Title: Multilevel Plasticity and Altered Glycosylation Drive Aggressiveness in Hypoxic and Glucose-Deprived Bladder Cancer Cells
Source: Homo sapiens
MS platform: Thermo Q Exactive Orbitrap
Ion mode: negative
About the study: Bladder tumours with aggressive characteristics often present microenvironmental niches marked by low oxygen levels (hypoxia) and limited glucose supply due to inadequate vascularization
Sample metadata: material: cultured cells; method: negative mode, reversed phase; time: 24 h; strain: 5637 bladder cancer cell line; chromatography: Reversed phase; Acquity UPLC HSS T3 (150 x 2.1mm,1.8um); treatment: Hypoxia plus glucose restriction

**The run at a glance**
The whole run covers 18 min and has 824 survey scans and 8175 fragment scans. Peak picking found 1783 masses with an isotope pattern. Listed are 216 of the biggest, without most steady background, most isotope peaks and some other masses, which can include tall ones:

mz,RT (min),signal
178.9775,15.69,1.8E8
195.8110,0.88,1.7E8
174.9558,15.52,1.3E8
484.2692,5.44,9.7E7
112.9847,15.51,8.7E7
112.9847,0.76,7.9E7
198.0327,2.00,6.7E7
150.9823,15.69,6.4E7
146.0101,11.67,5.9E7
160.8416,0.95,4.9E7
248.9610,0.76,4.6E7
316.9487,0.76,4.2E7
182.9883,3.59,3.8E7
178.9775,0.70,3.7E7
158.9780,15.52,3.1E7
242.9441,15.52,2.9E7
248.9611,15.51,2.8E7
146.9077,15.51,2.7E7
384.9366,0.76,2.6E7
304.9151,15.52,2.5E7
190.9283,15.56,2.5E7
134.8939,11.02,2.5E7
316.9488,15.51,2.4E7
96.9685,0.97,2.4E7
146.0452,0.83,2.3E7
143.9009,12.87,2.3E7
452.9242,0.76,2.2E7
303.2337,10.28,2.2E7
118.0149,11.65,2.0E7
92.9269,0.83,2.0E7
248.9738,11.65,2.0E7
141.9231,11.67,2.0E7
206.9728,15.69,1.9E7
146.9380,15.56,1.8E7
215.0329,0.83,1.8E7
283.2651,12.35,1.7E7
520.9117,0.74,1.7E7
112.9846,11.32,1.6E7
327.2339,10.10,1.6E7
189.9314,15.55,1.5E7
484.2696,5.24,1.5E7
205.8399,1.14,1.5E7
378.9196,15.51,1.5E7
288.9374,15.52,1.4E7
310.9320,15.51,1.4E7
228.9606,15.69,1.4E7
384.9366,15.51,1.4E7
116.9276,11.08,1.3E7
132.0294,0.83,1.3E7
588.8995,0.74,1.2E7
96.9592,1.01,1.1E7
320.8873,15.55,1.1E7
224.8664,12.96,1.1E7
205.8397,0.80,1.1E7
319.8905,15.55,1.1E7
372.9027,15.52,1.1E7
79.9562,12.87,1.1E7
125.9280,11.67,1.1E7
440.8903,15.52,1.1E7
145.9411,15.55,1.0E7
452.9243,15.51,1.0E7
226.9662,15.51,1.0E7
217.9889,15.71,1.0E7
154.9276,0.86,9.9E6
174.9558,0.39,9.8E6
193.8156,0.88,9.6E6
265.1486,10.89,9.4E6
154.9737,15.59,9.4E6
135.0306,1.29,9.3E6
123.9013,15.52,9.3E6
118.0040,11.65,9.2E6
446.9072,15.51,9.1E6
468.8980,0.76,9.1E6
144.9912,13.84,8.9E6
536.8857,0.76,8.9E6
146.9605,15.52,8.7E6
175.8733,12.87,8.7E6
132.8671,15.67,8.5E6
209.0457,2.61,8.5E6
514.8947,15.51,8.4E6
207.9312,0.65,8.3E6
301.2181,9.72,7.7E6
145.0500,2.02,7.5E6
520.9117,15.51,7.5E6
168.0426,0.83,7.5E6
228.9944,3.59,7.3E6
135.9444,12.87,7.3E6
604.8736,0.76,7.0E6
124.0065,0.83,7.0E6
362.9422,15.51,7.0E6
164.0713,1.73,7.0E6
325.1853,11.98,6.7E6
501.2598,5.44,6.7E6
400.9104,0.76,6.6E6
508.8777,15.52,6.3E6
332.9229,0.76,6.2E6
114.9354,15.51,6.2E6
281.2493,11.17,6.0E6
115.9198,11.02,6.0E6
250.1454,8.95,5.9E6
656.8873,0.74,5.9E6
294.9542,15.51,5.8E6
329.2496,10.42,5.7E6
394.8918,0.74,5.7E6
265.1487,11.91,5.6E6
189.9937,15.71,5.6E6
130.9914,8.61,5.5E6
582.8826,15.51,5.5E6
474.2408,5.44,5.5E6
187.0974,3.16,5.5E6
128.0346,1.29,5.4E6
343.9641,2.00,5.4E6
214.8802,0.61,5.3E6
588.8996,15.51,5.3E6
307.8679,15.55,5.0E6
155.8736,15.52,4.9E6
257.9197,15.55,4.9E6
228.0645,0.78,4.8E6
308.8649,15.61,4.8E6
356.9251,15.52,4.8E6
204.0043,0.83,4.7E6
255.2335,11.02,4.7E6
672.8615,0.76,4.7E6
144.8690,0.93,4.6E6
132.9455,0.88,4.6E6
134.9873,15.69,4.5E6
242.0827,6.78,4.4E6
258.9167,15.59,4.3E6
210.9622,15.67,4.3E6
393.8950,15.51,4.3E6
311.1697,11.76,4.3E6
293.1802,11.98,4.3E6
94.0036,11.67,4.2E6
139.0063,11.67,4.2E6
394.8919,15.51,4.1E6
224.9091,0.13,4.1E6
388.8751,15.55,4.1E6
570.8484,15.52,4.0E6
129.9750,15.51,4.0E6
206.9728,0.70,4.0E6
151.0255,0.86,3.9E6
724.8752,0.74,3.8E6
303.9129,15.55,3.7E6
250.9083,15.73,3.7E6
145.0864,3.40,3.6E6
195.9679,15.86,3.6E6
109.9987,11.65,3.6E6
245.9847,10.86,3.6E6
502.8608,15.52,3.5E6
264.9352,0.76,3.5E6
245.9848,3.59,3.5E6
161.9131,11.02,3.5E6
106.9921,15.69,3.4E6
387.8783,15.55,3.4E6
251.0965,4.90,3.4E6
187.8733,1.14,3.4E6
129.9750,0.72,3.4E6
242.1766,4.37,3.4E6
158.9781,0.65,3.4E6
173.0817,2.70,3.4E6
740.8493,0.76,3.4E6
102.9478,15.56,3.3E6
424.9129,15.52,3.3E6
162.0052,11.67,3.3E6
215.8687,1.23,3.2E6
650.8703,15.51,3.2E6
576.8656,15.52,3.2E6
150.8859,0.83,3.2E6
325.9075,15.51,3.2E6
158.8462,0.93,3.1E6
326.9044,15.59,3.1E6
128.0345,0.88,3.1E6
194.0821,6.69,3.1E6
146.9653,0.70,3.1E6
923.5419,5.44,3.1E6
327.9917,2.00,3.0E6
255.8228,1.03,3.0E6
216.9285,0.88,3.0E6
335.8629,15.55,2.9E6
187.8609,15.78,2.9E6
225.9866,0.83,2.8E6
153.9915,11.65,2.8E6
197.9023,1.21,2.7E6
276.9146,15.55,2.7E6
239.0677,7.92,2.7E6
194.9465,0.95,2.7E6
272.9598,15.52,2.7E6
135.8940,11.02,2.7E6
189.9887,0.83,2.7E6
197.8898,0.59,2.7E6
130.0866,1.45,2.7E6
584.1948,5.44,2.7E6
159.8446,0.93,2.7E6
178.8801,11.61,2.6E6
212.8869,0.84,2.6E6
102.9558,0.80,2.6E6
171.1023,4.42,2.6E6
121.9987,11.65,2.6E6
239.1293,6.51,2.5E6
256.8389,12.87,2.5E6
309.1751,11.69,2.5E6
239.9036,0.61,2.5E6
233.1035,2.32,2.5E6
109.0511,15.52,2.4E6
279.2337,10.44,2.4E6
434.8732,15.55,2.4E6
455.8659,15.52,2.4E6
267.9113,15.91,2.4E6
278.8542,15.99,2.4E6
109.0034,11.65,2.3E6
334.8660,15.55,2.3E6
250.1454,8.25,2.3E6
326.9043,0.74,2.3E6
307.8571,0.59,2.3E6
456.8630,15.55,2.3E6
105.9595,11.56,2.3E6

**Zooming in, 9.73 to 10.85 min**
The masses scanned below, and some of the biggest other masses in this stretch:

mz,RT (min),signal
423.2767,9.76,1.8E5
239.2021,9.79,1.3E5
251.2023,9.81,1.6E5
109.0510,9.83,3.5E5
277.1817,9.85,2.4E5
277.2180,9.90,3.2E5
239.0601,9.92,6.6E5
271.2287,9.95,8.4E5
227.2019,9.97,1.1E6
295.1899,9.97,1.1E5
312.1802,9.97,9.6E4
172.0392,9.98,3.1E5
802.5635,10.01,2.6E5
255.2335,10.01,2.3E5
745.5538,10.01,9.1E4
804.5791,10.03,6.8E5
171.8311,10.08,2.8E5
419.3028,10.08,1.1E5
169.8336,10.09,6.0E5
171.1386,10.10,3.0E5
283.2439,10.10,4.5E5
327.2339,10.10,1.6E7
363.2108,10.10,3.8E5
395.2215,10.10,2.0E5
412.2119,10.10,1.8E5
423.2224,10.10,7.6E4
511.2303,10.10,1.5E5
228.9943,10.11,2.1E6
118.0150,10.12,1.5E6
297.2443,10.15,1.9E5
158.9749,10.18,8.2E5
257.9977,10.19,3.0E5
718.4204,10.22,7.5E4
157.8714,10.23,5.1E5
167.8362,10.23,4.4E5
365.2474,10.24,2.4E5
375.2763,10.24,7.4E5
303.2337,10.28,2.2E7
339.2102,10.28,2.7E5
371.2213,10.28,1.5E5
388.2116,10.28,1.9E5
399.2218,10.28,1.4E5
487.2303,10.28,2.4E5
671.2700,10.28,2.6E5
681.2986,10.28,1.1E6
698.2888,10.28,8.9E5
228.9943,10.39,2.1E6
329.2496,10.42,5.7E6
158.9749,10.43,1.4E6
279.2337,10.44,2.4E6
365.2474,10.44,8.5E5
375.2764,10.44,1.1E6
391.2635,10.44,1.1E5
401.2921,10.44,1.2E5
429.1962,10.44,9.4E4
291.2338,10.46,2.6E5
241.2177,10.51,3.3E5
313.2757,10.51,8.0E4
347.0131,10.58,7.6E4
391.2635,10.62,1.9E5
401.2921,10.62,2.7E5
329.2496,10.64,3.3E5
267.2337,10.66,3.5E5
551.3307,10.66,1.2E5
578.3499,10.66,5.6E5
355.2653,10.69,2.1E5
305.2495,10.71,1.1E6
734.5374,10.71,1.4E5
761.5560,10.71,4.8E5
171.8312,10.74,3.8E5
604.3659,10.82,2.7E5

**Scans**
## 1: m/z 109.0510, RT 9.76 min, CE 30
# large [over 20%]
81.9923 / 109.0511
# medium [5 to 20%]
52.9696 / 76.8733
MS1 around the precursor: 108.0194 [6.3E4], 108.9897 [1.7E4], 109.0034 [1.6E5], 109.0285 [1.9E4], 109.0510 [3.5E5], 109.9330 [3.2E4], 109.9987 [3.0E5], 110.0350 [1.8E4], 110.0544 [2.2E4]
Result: Ion formula probably C3H9O4-. A better scan would help confirm this. Much of the strong signal is not assigned to this ion.

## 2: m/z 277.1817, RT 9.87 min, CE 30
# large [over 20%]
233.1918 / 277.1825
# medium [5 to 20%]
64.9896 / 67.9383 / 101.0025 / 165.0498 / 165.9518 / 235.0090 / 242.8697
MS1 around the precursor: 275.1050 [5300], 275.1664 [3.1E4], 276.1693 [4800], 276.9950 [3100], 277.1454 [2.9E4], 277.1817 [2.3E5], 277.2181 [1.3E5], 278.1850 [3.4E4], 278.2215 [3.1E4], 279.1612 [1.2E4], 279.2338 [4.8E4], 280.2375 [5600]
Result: Ion formula probably C17H25O3-. A better scan would help confirm this.

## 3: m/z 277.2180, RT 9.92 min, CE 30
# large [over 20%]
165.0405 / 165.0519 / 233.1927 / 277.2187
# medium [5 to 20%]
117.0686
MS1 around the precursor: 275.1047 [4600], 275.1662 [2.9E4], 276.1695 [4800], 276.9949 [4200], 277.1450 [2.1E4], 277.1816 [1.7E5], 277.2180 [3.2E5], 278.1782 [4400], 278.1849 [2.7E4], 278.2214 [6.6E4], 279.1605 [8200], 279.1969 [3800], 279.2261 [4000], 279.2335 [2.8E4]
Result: Ion formula probably C18H29O2-. A better scan would help confirm this.

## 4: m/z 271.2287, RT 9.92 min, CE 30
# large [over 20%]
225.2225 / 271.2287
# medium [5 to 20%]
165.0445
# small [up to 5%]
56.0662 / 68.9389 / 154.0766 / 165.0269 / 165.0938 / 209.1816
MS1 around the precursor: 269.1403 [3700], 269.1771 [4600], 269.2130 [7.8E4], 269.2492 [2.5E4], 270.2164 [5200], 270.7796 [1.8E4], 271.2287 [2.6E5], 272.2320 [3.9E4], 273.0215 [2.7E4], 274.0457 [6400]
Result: Ion formula probably C16H31O3-. Likely class: Fatty Acyls.
Fragment ions: 271.2287: precursor | 225.2225: C15H29O- loss of CH2O2

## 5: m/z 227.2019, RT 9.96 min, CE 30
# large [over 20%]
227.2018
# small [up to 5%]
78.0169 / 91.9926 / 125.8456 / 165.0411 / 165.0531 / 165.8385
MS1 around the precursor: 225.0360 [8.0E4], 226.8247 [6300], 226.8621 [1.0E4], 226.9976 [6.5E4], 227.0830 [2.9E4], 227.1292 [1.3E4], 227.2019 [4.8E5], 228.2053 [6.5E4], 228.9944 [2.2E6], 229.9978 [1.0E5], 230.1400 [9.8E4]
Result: Ion formula probably C14H27O2-.

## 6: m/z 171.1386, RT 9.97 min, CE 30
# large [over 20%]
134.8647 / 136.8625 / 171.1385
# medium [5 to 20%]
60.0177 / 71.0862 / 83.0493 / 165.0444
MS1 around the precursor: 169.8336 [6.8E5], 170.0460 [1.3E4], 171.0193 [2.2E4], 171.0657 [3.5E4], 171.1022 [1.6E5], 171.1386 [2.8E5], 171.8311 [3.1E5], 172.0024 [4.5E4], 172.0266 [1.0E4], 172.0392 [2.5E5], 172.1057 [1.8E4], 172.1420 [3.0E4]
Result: Ion formula probably C10H19O2-. A better scan would help confirm this. Much of the strong signal is not assigned to this ion. The spectrum may be mixed.

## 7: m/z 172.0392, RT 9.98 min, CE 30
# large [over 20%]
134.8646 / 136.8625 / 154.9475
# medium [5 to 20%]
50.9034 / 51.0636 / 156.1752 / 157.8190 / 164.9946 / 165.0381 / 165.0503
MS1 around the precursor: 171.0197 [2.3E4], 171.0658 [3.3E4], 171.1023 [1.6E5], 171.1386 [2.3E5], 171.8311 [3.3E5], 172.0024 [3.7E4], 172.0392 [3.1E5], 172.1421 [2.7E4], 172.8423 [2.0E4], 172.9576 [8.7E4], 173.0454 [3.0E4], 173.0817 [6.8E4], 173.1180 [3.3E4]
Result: Likely inorganic or metal-containing ion. The spectrum may be mixed.

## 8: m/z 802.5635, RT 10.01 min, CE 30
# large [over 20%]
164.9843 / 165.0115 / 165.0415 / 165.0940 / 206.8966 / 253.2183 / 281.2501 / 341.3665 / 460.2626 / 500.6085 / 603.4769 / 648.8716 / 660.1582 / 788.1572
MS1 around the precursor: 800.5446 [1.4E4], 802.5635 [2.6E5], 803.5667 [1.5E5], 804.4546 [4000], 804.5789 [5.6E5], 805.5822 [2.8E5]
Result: Probably PC 34:2, C42H80NO8P, as [M+HCOO]-. A better scan would help confirm this.
Fragment ions: 603.4769: C34H68O6P- | 460.2626: C23H41O7P-• | 281.2501: C18H33O2- | 253.2183: C16H29O2- | 165.0415: C5H9O6-

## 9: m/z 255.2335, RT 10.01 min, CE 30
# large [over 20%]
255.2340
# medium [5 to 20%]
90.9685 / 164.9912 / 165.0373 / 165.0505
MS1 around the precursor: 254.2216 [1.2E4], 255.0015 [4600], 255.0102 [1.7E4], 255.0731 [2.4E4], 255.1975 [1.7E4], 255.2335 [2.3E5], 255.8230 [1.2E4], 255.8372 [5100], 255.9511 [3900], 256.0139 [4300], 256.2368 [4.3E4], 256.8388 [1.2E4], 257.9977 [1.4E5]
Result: Ion formula probably C16H31O2-. May be an in-source fragment.

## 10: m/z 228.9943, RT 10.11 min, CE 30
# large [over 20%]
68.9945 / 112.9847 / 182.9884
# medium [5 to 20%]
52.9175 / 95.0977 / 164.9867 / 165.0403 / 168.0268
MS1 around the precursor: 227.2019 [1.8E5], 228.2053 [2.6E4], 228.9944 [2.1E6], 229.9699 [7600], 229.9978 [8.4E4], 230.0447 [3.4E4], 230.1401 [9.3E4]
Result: Ion formula probably C4H3F6O4-. A better scan would help confirm this.

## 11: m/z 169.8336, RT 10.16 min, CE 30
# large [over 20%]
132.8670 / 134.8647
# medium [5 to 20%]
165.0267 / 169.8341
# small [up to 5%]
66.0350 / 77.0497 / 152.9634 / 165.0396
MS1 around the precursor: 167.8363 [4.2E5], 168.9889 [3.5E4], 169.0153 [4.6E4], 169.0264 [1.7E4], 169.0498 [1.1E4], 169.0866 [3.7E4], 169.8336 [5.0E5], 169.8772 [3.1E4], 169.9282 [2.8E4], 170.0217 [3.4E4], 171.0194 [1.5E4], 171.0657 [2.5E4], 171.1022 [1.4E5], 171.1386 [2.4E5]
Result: Likely inorganic or metal-containing ion. A better scan would help confirm this.

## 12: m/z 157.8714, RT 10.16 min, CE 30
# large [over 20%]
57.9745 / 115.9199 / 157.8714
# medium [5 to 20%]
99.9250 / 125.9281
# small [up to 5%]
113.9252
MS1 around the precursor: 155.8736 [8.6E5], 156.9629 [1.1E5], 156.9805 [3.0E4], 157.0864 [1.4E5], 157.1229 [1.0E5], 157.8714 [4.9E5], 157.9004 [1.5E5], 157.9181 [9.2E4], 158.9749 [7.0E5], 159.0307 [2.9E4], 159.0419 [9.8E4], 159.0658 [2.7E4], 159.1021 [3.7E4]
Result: Likely inorganic or metal-containing ion. The spectrum may be mixed.

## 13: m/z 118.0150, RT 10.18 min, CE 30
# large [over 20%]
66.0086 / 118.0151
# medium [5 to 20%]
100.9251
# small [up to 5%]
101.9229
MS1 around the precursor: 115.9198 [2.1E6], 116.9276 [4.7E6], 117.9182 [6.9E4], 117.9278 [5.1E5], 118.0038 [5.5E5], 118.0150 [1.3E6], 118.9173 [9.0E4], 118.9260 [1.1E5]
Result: Ion formula C3H4NO4-; adduct and structure open. A better scan would help confirm this.

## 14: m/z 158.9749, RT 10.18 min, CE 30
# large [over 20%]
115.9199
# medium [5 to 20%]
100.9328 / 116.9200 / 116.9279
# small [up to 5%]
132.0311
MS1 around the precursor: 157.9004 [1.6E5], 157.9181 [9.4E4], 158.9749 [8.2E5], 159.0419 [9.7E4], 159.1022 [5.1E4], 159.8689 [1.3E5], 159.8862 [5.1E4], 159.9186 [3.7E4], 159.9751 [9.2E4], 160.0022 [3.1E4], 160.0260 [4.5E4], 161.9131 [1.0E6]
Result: Likely inorganic or metal-containing ion.

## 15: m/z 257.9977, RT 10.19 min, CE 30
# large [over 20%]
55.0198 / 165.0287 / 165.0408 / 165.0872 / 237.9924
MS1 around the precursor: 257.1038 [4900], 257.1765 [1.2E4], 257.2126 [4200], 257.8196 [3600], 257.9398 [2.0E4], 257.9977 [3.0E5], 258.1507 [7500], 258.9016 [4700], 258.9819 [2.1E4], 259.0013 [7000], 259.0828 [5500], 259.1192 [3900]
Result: Mass differences fit HF to 237.9924.

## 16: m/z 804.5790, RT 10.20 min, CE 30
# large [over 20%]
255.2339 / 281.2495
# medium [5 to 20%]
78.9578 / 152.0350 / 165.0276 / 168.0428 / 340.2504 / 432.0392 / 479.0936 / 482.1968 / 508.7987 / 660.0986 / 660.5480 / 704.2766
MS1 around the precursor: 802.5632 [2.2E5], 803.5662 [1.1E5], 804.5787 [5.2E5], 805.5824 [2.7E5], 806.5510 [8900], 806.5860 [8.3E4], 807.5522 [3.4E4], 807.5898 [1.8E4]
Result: Probably PC 34:1, C42H82NO8P, as [M+HCOO]-.
Fragment ions: 340.2504: C19H34NO4- | 281.2495: C18H33O2- | 255.2339: C16H31O2- | 152.0350: C7H6NO3-

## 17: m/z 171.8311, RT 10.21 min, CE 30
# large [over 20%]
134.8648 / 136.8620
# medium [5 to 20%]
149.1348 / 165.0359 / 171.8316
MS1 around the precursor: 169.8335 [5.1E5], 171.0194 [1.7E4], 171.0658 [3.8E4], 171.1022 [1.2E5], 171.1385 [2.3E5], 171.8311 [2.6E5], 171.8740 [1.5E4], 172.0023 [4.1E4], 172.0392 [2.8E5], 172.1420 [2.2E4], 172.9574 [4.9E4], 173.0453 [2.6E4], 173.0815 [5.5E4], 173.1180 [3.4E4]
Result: Likely inorganic or metal-containing ion. The spectrum may be mixed.

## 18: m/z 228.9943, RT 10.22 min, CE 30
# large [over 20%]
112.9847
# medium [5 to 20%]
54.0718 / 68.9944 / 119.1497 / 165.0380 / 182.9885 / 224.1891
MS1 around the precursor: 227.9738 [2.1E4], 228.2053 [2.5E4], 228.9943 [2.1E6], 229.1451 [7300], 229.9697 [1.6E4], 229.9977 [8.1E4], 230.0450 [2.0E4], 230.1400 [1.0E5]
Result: Ion formula probably C4H3F6O4-. A better scan would help confirm this.

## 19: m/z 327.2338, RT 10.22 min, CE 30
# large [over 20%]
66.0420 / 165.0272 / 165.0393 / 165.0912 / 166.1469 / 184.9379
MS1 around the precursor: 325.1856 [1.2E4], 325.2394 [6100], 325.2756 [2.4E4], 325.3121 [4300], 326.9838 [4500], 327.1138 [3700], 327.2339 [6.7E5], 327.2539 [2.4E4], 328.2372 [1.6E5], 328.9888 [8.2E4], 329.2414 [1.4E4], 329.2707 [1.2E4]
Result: Ion formula C22H31O2-; adduct and structure open. A better scan would help confirm this. Much of the strong signal is not assigned to this ion.

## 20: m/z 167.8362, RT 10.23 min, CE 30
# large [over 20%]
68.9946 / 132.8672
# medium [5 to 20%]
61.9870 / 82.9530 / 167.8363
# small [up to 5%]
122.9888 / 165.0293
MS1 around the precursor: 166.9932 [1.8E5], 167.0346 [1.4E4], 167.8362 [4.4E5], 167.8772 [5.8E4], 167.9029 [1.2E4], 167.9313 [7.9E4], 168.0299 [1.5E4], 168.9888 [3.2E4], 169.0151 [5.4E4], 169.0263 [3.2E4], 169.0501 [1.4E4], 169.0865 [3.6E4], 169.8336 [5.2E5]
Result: Likely inorganic or metal-containing ion.

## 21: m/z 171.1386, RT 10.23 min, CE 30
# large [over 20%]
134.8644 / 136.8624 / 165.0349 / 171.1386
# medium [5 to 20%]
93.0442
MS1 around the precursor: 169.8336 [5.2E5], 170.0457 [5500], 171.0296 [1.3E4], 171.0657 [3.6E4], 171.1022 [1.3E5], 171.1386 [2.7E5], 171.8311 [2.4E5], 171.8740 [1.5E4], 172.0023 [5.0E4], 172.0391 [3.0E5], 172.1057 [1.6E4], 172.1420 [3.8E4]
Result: Ion formula probably C10H19O2-. A better scan would help confirm this. Much of the strong signal is not assigned to this ion. The spectrum may be mixed.

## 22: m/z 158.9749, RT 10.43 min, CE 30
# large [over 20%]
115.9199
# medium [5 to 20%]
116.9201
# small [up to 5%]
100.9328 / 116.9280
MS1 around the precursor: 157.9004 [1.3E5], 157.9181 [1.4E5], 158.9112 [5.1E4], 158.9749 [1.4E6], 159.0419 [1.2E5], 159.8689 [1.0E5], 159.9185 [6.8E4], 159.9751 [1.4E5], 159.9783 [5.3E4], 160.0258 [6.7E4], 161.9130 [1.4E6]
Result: Likely inorganic or metal-containing ion.

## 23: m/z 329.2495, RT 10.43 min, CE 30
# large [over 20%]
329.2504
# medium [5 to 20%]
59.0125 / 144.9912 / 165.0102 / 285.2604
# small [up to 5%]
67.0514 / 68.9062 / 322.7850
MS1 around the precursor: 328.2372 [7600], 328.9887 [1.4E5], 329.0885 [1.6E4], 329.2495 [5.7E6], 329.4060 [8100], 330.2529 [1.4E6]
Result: Ion formula probably C22H33O2-.

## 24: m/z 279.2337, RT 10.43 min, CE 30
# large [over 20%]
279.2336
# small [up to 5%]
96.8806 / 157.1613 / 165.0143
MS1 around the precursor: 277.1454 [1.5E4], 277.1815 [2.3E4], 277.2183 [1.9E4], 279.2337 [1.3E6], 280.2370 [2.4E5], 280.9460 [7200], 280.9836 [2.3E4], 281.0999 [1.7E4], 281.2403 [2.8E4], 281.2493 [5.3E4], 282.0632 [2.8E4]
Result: Ion formula probably C18H31O2-.

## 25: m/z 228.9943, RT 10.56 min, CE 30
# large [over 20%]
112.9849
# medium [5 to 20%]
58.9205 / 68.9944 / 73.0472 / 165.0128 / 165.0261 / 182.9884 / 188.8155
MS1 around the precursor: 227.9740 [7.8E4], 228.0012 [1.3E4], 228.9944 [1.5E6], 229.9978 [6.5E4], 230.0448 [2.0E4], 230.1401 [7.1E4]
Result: Ion formula probably C4H3F6O4-. A better scan would help confirm this.

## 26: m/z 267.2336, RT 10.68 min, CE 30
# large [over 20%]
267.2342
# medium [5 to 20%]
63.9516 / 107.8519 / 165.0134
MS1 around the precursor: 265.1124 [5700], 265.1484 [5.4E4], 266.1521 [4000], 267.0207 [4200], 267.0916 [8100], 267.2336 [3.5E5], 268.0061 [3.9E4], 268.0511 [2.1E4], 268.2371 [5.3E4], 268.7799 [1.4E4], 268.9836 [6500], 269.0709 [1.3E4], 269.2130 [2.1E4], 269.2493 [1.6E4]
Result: Ion formula probably C17H31O2-.

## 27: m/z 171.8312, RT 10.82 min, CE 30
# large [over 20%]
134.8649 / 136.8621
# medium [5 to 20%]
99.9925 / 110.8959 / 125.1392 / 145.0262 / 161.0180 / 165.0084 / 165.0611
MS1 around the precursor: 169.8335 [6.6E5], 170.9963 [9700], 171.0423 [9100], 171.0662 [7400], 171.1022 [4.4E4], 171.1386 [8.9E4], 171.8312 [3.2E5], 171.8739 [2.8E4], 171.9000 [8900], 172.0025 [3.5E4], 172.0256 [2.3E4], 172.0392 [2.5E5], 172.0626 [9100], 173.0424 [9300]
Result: Likely inorganic or metal-containing ion. A better scan would help confirm this. The spectrum may be mixed.

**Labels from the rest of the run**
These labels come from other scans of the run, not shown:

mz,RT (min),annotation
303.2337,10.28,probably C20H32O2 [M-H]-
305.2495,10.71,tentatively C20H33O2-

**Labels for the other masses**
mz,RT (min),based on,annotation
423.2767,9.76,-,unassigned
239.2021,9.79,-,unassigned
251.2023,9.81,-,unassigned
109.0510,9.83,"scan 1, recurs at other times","tentatively C3H9O4- (the spectrum may be mixed) (perhaps background, or a peak's tail)"
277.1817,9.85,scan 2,tentatively C17H25O3-
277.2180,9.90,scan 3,tentatively C18H29O2-
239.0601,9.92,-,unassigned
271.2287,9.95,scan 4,tentatively C16H31O3-
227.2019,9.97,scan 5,tentatively C14H27O2-
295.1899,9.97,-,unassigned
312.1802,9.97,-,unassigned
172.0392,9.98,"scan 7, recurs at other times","probably an inorganic or metal-containing ion (perhaps background, or a peak's tail)"
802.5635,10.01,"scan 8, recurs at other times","likely PC 34:2, C42H80NO8P [M+HCOO]- (perhaps background, or a peak's tail)"
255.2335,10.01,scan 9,tentatively C16H31O2-
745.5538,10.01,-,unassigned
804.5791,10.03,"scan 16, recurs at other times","likely PC 34:1, C42H82NO8P [M+HCOO]- (perhaps background, or a peak's tail)"
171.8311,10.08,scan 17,probably an inorganic or metal-containing ion
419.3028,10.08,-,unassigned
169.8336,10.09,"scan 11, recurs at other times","probably an inorganic or metal-containing ion (perhaps background, or a peak's tail)"
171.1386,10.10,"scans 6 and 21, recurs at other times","tentatively C10H19O2- (the spectrum may be mixed) (perhaps background, or a peak's tail)"
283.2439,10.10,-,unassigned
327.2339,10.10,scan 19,"probably C22H31O2- (the spectrum may be mixed), which with 363.2108 and 395.2215 fits [M-H]- of C22H32O2"
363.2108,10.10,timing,probably [M+Cl]- of the molecule that gives 327.2339 (C22H32O2)
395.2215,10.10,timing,probably [M-H+HCOONa]- of the molecule that gives 327.2339 (C22H32O2)
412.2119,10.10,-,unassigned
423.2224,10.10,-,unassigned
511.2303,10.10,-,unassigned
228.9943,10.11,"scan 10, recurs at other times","tentatively C4H3F6O4- (perhaps background, or a peak's tail)"
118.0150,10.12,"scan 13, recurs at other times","probably C3H4NO4- (perhaps background, or a peak's tail)"
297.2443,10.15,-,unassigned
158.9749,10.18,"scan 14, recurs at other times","probably an inorganic or metal-containing ion (perhaps background, or a peak's tail)"
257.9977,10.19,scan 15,unassigned
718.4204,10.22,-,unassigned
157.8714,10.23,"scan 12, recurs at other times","probably an inorganic or metal-containing ion (perhaps background, or a peak's tail)"
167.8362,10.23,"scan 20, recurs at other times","probably an inorganic or metal-containing ion (perhaps background, or a peak's tail)"
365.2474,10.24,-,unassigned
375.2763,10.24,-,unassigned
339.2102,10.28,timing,probably [M+Cl]- of the molecule that gives 303.2337 (C20H32O2)
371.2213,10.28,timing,probably [M-H+HCOONa]- of the molecule that gives 303.2337 (C20H32O2)
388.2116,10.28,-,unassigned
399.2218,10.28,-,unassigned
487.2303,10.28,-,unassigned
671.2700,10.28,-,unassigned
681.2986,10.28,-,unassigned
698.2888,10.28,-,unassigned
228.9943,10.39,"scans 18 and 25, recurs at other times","tentatively C4H3F6O4- (perhaps background, or a peak's tail)"
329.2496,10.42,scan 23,tentatively C22H33O2-
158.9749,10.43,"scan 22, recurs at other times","probably an inorganic or metal-containing ion (perhaps background, or a peak's tail)"
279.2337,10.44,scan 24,tentatively C18H31O2-
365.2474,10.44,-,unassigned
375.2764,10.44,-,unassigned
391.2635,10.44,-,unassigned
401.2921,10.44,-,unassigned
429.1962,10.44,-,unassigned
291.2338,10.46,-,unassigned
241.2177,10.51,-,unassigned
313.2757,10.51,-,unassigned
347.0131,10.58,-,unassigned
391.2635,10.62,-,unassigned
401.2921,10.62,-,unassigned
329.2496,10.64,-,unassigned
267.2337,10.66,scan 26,tentatively C17H31O2-
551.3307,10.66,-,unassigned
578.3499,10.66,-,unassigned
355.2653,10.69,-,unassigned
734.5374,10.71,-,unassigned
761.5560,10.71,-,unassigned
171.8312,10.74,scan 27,probably an inorganic or metal-containing ion
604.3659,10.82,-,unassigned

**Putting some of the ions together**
- At 10.10 min, 3 masses probably come from one molecule, C22H32O2: 327.2339 [M-H]-, 363.2108 [M+Cl]- and 395.2215 [M-H+HCOONa]-.
- At 10.28 min, 3 masses probably come from one molecule, C20H32O2: 303.2337 [M-H]-, 339.2102 [M+Cl]- and 371.2213 [M-H+HCOONa]-.